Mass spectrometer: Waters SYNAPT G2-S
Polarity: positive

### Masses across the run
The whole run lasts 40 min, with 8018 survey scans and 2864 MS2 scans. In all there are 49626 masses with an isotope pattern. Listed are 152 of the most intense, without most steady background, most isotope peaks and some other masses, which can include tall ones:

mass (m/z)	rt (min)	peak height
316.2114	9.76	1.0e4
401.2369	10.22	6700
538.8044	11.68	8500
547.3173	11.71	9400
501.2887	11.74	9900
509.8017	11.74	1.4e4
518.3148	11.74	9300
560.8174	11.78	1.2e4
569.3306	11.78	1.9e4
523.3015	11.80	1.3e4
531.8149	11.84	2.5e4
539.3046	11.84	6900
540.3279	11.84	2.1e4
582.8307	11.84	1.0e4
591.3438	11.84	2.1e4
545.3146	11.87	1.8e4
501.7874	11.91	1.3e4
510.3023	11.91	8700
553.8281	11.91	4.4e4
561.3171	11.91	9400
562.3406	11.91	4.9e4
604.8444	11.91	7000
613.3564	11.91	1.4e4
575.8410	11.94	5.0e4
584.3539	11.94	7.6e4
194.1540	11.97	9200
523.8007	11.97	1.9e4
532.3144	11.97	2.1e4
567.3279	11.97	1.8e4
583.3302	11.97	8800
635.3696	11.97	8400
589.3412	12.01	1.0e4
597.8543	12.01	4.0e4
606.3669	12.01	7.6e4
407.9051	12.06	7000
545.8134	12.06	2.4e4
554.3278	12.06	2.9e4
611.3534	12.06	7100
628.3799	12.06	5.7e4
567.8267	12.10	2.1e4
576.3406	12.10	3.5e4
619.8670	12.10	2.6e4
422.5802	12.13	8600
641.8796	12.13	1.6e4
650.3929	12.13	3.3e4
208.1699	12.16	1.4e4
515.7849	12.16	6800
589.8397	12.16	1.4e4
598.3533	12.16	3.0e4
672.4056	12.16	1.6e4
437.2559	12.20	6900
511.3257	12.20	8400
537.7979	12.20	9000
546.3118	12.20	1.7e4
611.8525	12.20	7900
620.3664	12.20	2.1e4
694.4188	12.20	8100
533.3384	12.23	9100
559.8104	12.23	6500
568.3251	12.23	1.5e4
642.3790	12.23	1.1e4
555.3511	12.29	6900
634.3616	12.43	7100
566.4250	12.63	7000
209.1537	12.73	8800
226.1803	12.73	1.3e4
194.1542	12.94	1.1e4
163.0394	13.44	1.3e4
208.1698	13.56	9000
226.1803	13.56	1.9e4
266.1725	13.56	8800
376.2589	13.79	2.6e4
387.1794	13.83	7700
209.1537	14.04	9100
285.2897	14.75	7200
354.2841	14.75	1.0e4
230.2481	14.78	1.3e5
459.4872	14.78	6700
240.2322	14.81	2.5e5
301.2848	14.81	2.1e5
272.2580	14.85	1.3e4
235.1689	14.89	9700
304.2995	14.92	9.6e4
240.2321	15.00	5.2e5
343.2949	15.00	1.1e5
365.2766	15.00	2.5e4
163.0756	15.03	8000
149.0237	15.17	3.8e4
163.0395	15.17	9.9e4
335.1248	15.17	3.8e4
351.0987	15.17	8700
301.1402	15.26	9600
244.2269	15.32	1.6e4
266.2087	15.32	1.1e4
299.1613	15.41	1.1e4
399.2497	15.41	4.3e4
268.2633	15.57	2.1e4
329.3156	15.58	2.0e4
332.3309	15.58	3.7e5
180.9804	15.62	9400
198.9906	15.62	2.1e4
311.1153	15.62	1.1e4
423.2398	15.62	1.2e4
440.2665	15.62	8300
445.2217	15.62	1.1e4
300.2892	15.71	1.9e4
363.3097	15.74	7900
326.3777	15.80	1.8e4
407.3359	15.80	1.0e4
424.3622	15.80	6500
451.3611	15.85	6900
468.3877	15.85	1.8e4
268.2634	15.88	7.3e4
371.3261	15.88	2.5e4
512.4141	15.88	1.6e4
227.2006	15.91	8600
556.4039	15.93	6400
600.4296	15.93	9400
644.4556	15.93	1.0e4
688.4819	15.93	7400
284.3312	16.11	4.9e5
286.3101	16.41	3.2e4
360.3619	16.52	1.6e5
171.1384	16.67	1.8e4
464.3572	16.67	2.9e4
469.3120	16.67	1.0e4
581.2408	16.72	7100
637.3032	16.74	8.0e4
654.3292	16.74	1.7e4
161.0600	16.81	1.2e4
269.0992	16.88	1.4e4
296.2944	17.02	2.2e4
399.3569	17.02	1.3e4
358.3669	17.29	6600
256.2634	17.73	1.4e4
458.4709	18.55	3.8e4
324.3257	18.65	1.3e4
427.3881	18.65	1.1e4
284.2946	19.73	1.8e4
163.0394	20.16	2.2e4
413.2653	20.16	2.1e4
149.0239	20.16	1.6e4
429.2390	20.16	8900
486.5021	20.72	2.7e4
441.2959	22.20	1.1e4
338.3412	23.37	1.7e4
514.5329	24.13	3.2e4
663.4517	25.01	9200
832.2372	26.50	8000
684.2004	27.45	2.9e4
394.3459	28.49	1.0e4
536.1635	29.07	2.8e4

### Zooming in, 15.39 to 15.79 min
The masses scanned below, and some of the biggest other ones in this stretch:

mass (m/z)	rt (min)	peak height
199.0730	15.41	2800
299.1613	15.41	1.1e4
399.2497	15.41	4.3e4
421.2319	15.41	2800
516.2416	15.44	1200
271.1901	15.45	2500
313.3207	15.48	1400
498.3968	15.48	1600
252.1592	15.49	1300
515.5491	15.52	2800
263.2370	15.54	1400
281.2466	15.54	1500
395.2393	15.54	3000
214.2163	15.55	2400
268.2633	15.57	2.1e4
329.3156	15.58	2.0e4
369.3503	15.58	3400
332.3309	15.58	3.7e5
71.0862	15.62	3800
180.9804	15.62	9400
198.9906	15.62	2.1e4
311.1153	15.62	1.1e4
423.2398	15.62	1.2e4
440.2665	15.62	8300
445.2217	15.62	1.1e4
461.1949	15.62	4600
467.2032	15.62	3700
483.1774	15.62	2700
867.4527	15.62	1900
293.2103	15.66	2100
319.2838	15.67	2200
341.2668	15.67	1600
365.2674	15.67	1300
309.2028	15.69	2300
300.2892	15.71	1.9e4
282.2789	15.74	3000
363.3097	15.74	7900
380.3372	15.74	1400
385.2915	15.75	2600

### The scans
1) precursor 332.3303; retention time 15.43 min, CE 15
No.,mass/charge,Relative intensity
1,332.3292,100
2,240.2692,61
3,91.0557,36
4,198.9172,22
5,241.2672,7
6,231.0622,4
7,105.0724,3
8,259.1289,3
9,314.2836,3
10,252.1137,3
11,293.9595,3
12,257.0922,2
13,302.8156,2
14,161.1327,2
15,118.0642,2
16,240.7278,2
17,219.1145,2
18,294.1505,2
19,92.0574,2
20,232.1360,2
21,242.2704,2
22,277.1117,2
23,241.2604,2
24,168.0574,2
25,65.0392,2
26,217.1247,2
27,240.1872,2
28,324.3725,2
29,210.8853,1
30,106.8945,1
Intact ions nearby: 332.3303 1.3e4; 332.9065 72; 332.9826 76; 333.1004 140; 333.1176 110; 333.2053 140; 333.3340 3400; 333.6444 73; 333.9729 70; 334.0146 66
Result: Tentatively Benzyl-dimethyl-tetradecylammonium, CCCCCCCCCCCCCC[N+](C)(C)Cc1ccccc1 or a related isomer (C23H42N, [M]+). This scan alone may not settle the call.
Fragment ions:
- 332.3292 precursor
- 240.2692 C16H34N+ loss of C7H8
- 161.1327 C12H17+
- 91.0557 C7H7+

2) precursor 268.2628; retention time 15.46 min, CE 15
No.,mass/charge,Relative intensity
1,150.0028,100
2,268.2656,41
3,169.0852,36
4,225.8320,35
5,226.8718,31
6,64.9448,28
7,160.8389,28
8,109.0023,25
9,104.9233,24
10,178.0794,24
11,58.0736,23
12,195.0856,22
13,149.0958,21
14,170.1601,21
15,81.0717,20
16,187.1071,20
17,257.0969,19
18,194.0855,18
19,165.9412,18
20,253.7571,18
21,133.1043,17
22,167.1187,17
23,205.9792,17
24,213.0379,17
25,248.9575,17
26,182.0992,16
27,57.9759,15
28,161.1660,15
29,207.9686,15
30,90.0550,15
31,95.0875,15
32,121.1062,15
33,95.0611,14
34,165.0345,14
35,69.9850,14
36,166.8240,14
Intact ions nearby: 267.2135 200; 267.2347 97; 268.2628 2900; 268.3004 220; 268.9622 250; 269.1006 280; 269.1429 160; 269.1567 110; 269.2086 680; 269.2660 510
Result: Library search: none. Formula: undetermined.

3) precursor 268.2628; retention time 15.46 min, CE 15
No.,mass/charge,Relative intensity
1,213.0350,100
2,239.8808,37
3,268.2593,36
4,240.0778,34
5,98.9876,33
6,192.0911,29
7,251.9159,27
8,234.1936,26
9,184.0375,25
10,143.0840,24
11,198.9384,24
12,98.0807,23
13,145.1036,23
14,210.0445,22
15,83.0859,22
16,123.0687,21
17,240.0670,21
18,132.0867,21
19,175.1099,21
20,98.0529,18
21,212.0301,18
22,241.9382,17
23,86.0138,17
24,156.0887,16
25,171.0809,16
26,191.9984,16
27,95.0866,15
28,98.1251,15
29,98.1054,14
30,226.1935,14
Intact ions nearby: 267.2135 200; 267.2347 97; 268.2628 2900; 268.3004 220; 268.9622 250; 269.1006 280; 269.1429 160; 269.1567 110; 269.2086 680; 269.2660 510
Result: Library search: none. Formula: undetermined. Fragments with one fitting formula: 95.0866 C7H11+, 83.0859 C6H11+.

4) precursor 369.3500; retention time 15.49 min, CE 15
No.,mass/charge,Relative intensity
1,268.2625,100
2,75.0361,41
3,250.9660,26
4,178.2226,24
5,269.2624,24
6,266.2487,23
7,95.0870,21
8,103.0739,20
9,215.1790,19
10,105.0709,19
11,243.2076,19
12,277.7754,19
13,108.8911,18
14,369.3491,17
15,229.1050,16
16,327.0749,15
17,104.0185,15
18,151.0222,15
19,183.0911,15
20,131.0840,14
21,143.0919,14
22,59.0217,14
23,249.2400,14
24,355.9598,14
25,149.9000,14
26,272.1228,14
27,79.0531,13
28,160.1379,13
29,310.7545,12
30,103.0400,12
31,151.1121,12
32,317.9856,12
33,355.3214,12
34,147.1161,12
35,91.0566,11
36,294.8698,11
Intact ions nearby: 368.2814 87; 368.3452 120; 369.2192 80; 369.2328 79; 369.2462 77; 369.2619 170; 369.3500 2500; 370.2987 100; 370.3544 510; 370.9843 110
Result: Tentative composition C27H45+. The call may need more than this one scan. Much of the strong signal is not assigned to this ion.

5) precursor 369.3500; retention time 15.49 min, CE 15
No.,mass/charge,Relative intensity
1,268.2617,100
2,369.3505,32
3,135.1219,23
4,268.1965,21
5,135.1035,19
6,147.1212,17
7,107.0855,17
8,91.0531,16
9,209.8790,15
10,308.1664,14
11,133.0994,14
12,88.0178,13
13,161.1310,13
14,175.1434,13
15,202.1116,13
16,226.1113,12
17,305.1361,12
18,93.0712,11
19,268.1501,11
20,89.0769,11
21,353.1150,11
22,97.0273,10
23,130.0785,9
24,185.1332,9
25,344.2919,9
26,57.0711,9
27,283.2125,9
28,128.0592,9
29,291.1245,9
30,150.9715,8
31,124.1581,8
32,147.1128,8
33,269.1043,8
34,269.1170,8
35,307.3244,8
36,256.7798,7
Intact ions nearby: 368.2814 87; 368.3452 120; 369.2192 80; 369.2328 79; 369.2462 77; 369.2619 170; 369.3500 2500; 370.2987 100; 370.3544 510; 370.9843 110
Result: Tentative composition C27H45+. The call may need more than this one scan. Much of the strong signal is not assigned to this ion.

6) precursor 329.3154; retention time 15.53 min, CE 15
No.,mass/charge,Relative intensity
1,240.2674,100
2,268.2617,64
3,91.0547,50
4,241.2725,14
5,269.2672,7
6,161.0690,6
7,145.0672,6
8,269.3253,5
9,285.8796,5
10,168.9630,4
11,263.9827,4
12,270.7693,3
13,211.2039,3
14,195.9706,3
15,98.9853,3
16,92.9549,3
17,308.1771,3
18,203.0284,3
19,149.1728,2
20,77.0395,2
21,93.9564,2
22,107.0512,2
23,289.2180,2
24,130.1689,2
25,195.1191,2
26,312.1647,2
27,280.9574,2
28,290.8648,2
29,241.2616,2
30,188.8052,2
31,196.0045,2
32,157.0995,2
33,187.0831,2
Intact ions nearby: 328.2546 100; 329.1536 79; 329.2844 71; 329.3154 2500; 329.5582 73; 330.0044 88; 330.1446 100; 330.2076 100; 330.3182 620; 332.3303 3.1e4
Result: Tentative composition C19H41N2O2+. The call may need more than this one scan.
Fragment ions:
- 268.2617 C17H34NO+ loss of C2H7NO
- 240.2674 C16H34N+ loss of C3H7NO2
- 91.0547 C7H7+
Structure candidates for C19H40N2O2 [M+H]+, most likely first:
- 29% N,N-dimethyl-3-(tetradecanoylamino)propan-1-amine oxide, CCCCCCCCCCCCCC(=O)NCCC[N+](C)(C)[O-]
- 71% other

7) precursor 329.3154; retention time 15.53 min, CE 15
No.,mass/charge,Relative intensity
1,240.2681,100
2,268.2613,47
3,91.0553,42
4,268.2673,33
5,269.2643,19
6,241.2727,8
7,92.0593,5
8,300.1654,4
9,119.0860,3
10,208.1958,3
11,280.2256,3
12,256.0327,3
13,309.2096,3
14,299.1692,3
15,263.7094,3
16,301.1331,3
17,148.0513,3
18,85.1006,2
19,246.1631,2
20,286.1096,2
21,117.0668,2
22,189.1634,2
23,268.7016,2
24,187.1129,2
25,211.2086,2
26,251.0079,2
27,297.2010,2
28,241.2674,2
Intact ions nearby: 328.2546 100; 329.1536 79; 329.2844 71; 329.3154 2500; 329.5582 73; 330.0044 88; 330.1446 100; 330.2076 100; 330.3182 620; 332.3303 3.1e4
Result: Tentative composition C19H41N2O2+.
Fragment ions:
- 268.2613 C17H34NO+ loss of C2H7NO
- 240.2681 C16H34N+ loss of C3H7NO2
- 91.0553 C7H7+
Structure candidates for C19H40N2O2 [M+H]+, most likely first:
- 48% N,N-dimethyl-3-(tetradecanoylamino)propan-1-amine oxide, CCCCCCCCCCCCCC(=O)NCCC[N+](C)(C)[O-]
- 52% other

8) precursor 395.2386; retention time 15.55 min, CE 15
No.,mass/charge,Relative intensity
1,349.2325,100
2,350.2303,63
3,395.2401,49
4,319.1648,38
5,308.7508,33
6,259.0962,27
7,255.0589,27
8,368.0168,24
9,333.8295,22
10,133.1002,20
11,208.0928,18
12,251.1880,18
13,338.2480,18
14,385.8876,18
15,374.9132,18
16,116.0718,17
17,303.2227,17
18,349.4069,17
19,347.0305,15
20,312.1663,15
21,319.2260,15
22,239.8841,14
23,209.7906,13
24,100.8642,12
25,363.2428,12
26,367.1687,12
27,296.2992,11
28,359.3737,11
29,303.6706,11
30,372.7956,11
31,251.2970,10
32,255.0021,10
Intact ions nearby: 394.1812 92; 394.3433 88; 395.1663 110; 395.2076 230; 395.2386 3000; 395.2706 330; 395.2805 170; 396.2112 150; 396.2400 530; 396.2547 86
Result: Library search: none. Formula: undetermined. Neutral losses: CH2O2 to 349.2325. Fragments with one fitting formula: 116.0718 C5H10NO2+.

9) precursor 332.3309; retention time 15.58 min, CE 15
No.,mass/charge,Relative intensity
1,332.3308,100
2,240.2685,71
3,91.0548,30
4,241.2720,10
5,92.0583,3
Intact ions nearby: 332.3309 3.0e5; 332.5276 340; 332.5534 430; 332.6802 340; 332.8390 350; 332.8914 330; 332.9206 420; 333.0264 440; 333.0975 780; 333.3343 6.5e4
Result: Benzyl-dimethyl-tetradecylammonium, CCCCCCCCCCCCCC[N+](C)(C)Cc1ccccc1 or a close isomer (C23H42N, [M]+).
Fragment ions:
- 332.3308 precursor
- 240.2685 C16H34N+ loss of C7H8
- 91.0548 C7H7+
Structure candidates for C23H42N [M]+, most likely first:
- 48% Benzyl-dimethyl-tetradecylammonium, CCCCCCCCCCCCCC[N+](C)(C)Cc1ccccc1
- 52% other

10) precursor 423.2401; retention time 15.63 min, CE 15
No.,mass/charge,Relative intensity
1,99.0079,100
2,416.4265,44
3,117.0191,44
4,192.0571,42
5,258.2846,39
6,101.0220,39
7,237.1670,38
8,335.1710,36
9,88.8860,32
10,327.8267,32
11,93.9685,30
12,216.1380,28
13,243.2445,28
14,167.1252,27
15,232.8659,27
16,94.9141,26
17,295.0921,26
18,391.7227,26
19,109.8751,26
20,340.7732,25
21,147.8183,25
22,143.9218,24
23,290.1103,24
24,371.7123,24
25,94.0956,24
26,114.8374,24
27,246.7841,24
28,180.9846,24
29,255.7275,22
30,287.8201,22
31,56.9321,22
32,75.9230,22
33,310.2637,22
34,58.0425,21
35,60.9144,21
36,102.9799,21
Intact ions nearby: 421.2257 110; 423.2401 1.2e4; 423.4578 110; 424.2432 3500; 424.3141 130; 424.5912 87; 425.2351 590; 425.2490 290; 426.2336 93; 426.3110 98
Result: Tentative composition C20H39O7S+. This scan alone may not settle the call. Much of the strong signal is not assigned to this ion.

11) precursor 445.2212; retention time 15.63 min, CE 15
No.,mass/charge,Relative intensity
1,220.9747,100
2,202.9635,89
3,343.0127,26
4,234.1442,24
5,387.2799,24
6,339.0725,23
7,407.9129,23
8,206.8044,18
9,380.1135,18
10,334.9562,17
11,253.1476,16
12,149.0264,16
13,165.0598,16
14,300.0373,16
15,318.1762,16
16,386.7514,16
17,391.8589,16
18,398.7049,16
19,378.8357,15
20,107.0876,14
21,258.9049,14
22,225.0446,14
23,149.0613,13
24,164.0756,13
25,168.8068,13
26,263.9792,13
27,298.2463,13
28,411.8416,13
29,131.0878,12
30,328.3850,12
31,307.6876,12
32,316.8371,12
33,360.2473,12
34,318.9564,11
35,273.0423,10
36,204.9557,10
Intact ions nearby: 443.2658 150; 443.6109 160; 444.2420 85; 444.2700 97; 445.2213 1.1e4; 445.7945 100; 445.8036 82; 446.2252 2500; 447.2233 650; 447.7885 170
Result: Appears at about the same time as scan 10, and together they fit one molecule, C20H38O7S, as [M+H]+ there and [M+Na]+ here. The ion is then C20H38NaO7S+.

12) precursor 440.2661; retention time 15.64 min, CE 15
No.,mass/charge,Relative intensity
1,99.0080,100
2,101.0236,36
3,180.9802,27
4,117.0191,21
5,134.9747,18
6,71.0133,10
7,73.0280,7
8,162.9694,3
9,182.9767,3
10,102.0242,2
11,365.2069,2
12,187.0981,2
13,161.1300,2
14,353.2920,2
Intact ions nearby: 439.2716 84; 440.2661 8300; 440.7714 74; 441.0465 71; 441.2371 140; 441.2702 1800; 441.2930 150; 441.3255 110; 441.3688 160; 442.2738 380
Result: Elutes with scan 10, and together they fit one molecule, C20H38O7S, as [M+H]+ there and [M+NH4]+ here. The ion is then C20H42NO7S+.
Fragment ions:
- 180.9802 C4H5O6S+
- 134.9747 C3H3O4S+
- 117.0191 C4H5O4+
- 101.0236 C4H5O3+
- 99.0080 C4H3O3+
- 73.0280 C3H5O2+
- 71.0133 C3H3O2+

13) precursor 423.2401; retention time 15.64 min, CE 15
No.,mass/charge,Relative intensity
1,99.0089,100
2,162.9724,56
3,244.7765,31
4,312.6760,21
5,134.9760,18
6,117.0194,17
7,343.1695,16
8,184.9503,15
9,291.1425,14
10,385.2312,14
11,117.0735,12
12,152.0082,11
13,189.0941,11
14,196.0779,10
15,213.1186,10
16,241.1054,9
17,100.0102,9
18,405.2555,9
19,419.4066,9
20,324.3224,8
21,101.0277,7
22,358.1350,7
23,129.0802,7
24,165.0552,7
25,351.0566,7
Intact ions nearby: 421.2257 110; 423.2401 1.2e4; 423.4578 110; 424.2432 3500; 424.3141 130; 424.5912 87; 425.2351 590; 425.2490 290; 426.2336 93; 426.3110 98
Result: Tentative composition C20H39O7S+. Class: Fatty Acyls.
Fragment ions:
- 189.0941 C9H17O2S+
- 165.0552 C9H9O3+
- 134.9760 C3H3O4S+
- 117.0735 C6H13S+
- 117.0194 C4H5O4+
- 99.0089 C4H3O3+
Structure candidates for C20H38O7S [M+H]+, most likely first:
- 24% Docusate, CCCCC(CC)COC(=O)CC(C(=O)OCC(CC)CCCC)S(=O)(=O)O
- 4% 4-hexadecoxy-4-oxo-2-sulfobutanoic acid, CCCCCCCCCCCCCCCCOC(=O)CC(C(=O)O)S(=O)(=O)O
- 3% 1,4-dioctoxy-1,4-dioxobutane-2-sulfonic acid, CCCCCCCCOC(=O)CC(C(=O)OCCCCCCCC)S(=O)(=O)O
- 3% 4-hexadecoxy-4-oxo-3-sulfobutanoic acid, CCCCCCCCCCCCCCCCOC(=O)C(CC(=O)O)S(=O)(=O)O
- 66% other

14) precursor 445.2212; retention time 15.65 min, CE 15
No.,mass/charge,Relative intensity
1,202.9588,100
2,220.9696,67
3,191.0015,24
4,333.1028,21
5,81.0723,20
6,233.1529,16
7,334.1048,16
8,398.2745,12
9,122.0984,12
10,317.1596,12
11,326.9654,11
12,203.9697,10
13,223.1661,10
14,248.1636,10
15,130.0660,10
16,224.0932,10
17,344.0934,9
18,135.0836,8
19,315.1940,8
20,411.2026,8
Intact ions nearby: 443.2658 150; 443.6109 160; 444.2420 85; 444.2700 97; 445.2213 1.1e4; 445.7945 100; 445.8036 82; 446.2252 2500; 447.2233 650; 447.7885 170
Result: Elutes with scan 10, and together they fit one molecule, C20H38O7S, as [M+H]+ there and [M+Na]+ here. Tentatively Docusate, CCCCC(CC)COC(=O)CC(C(=O)OCC(CC)CCCC)S(=O)(=O)O or a related isomer (C20H38O7S, [M+Na]+).
Fragment ions:
- 317.1596 C15H25O7+
- 202.9588 C4H4NaO6S+
- 191.0015 C6H7O5S+
- 135.0836 C6H15OS+
Structure candidates for C20H38O7S [M+Na]+, most likely first:
- 44% Docusate, CCCCC(CC)COC(=O)CC(C(=O)OCC(CC)CCCC)S(=O)(=O)O
- 56% other

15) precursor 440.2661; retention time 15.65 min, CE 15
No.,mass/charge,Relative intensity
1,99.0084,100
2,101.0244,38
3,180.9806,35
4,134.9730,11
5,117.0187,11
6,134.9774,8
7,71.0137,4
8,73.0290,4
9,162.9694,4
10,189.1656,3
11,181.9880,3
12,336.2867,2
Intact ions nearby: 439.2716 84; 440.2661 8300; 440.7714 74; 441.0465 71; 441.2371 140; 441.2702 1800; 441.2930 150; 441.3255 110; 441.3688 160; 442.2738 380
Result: Elutes with scan 14, and the two masses fit one molecule, C20H38O7S, as [M+Na]+ there and [M+NH4]+ here. That would make the ion C20H42NO7S+.
Fragment ions:
- 180.9806 C4H5O6S+
- 134.9730 C3H3O4S+
- 117.0187 C4H5O4+
- 101.0244 C4H5O3+
- 99.0084 C4H3O3+
- 73.0290 C3H5O2+
- 71.0137 C3H3O2+

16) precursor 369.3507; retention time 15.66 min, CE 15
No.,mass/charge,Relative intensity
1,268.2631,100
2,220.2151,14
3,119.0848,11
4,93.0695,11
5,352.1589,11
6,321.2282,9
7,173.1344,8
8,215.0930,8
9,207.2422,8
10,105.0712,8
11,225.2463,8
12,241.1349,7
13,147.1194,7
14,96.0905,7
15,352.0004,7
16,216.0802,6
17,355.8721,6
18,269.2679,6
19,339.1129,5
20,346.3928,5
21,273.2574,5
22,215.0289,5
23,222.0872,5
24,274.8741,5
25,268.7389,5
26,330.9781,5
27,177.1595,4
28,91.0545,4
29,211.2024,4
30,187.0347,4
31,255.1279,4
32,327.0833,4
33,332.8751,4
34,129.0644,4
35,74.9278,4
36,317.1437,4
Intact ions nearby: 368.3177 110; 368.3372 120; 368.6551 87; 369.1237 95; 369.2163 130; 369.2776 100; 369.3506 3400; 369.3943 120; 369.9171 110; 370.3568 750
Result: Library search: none. Formula candidates: C22H45N2O2+, score 0.13.

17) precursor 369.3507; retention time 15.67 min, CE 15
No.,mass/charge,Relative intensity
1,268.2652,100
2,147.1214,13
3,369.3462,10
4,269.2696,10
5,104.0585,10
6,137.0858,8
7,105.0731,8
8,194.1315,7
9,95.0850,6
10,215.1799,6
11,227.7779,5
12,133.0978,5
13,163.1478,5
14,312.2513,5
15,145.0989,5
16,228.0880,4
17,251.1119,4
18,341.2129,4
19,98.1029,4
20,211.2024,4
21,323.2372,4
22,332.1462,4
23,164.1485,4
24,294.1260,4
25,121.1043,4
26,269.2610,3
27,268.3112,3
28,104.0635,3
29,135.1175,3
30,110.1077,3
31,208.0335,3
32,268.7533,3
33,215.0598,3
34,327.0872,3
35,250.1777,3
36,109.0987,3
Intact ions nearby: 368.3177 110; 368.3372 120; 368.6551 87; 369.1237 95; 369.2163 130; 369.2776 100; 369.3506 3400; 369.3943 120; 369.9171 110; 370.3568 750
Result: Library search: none. Formula candidates: C22H45N2O2+, score 0.13.

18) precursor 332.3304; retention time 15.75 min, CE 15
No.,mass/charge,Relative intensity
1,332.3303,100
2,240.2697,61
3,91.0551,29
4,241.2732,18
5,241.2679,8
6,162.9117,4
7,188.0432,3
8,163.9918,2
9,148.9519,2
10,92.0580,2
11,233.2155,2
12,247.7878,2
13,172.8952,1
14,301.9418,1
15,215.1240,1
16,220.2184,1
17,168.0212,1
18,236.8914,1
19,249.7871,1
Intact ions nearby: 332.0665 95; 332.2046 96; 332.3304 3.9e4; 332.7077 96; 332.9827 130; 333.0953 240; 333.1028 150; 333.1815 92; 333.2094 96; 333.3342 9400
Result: Tentatively Benzyl-dimethyl-tetradecylammonium, CCCCCCCCCCCCCC[N+](C)(C)Cc1ccccc1 or a related isomer (C23H42N, [M]+). This scan alone may not settle the call.
Fragment ions:
- 332.3303 precursor
- 240.2697 C16H34N+ loss of C7H8
- 91.0551 C7H7+

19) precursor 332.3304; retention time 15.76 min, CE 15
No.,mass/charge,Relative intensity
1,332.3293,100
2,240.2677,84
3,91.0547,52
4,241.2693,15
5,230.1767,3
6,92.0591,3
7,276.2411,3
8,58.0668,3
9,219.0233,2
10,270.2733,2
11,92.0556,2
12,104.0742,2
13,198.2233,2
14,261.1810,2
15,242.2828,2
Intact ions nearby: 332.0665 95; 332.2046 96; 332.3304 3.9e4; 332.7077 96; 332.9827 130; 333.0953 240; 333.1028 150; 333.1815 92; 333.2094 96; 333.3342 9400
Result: Tentatively Benzyl-dimethyl-tetradecylammonium, CCCCCCCCCCCCCC[N+](C)(C)Cc1ccccc1 or a related isomer (C23H42N, [M]+). This scan alone may not settle the call.
Fragment ions:
- 332.3293 precursor
- 240.2677 C16H34N+ loss of C7H8
- 91.0547 C7H7+

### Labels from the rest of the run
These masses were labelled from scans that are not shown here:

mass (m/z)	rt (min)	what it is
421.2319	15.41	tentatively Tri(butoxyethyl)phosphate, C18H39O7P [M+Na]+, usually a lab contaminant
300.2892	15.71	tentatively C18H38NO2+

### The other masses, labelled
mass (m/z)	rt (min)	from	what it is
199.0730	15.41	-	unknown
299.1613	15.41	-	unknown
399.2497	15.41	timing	probably [M+H]+ of the molecule that gives 421.2319 (tentatively Tri(butoxyethyl)phosphate), usually a lab contaminant
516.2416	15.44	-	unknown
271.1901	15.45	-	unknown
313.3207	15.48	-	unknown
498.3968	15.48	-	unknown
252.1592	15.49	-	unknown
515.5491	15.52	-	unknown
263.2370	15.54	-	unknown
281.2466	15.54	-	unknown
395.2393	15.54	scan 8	unknown
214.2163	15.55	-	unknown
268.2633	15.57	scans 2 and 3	unknown
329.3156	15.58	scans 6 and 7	tentatively C19H41N2O2+
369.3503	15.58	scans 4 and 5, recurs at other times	tentatively C27H45+ (the spectrum may be mixed) (perhaps background, or a peak's tail)
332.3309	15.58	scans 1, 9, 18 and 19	Benzyl-dimethyl-tetradecylammonium or an isomer, C23H42N [M]+, usually a lab contaminant
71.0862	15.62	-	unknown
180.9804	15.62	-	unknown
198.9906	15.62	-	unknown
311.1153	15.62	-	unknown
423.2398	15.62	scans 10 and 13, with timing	probably [M+H]+ of the molecule that gives 445.2217 (tentatively Docusate or an isomer), usually a lab contaminant
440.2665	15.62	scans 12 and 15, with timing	probably [M+NH4]+ of the molecule that gives 445.2217 (tentatively Docusate or an isomer), usually a lab contaminant
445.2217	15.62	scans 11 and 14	tentatively Docusate or an isomer, C20H38O7S [M+Na]+, usually a lab contaminant
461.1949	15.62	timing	probably [M+K]+ of the molecule that gives 445.2217 (tentatively Docusate or an isomer), usually a lab contaminant
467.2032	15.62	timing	probably [M+2Na-H]+ of the molecule that gives 445.2217 (tentatively Docusate or an isomer), usually a lab contaminant
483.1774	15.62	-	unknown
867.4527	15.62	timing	probably [2M+Na]+ of the molecule that gives 445.2217 (tentatively Docusate or an isomer), usually a lab contaminant
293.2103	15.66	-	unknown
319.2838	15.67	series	probably an ethoxylated polymer, one of a series 44.026 Da apart in neutral mass
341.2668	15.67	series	probably an ethoxylated polymer, one of a series 44.026 Da apart in neutral mass
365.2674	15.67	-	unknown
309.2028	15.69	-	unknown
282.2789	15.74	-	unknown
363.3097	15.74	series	probably an ethoxylated polymer, one of a series 44.026 Da apart in neutral mass
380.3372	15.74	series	probably an ethoxylated polymer, one of a series 44.026 Da apart in neutral mass
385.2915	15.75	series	probably an ethoxylated polymer, one of a series 44.026 Da apart in neutral mass

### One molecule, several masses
- At 15.41 min, 2 masses probably come from one molecule, tentatively Tri(butoxyethyl)phosphate (C18H39O7P), usually a lab contaminant: 421.2319 [M+Na]+ and 399.2497 [M+H]+.
- At 15.62 min, 6 masses probably come from one molecule, tentatively Docusate or an isomer (C20H38O7S), usually a lab contaminant: 445.2217 [M+Na]+, 423.2398 [M+H]+, 440.2665 [M+NH4]+, 461.1949 [M+K]+, 467.2032 [M+2Na-H]+ and 867.4527 [2M+Na]+.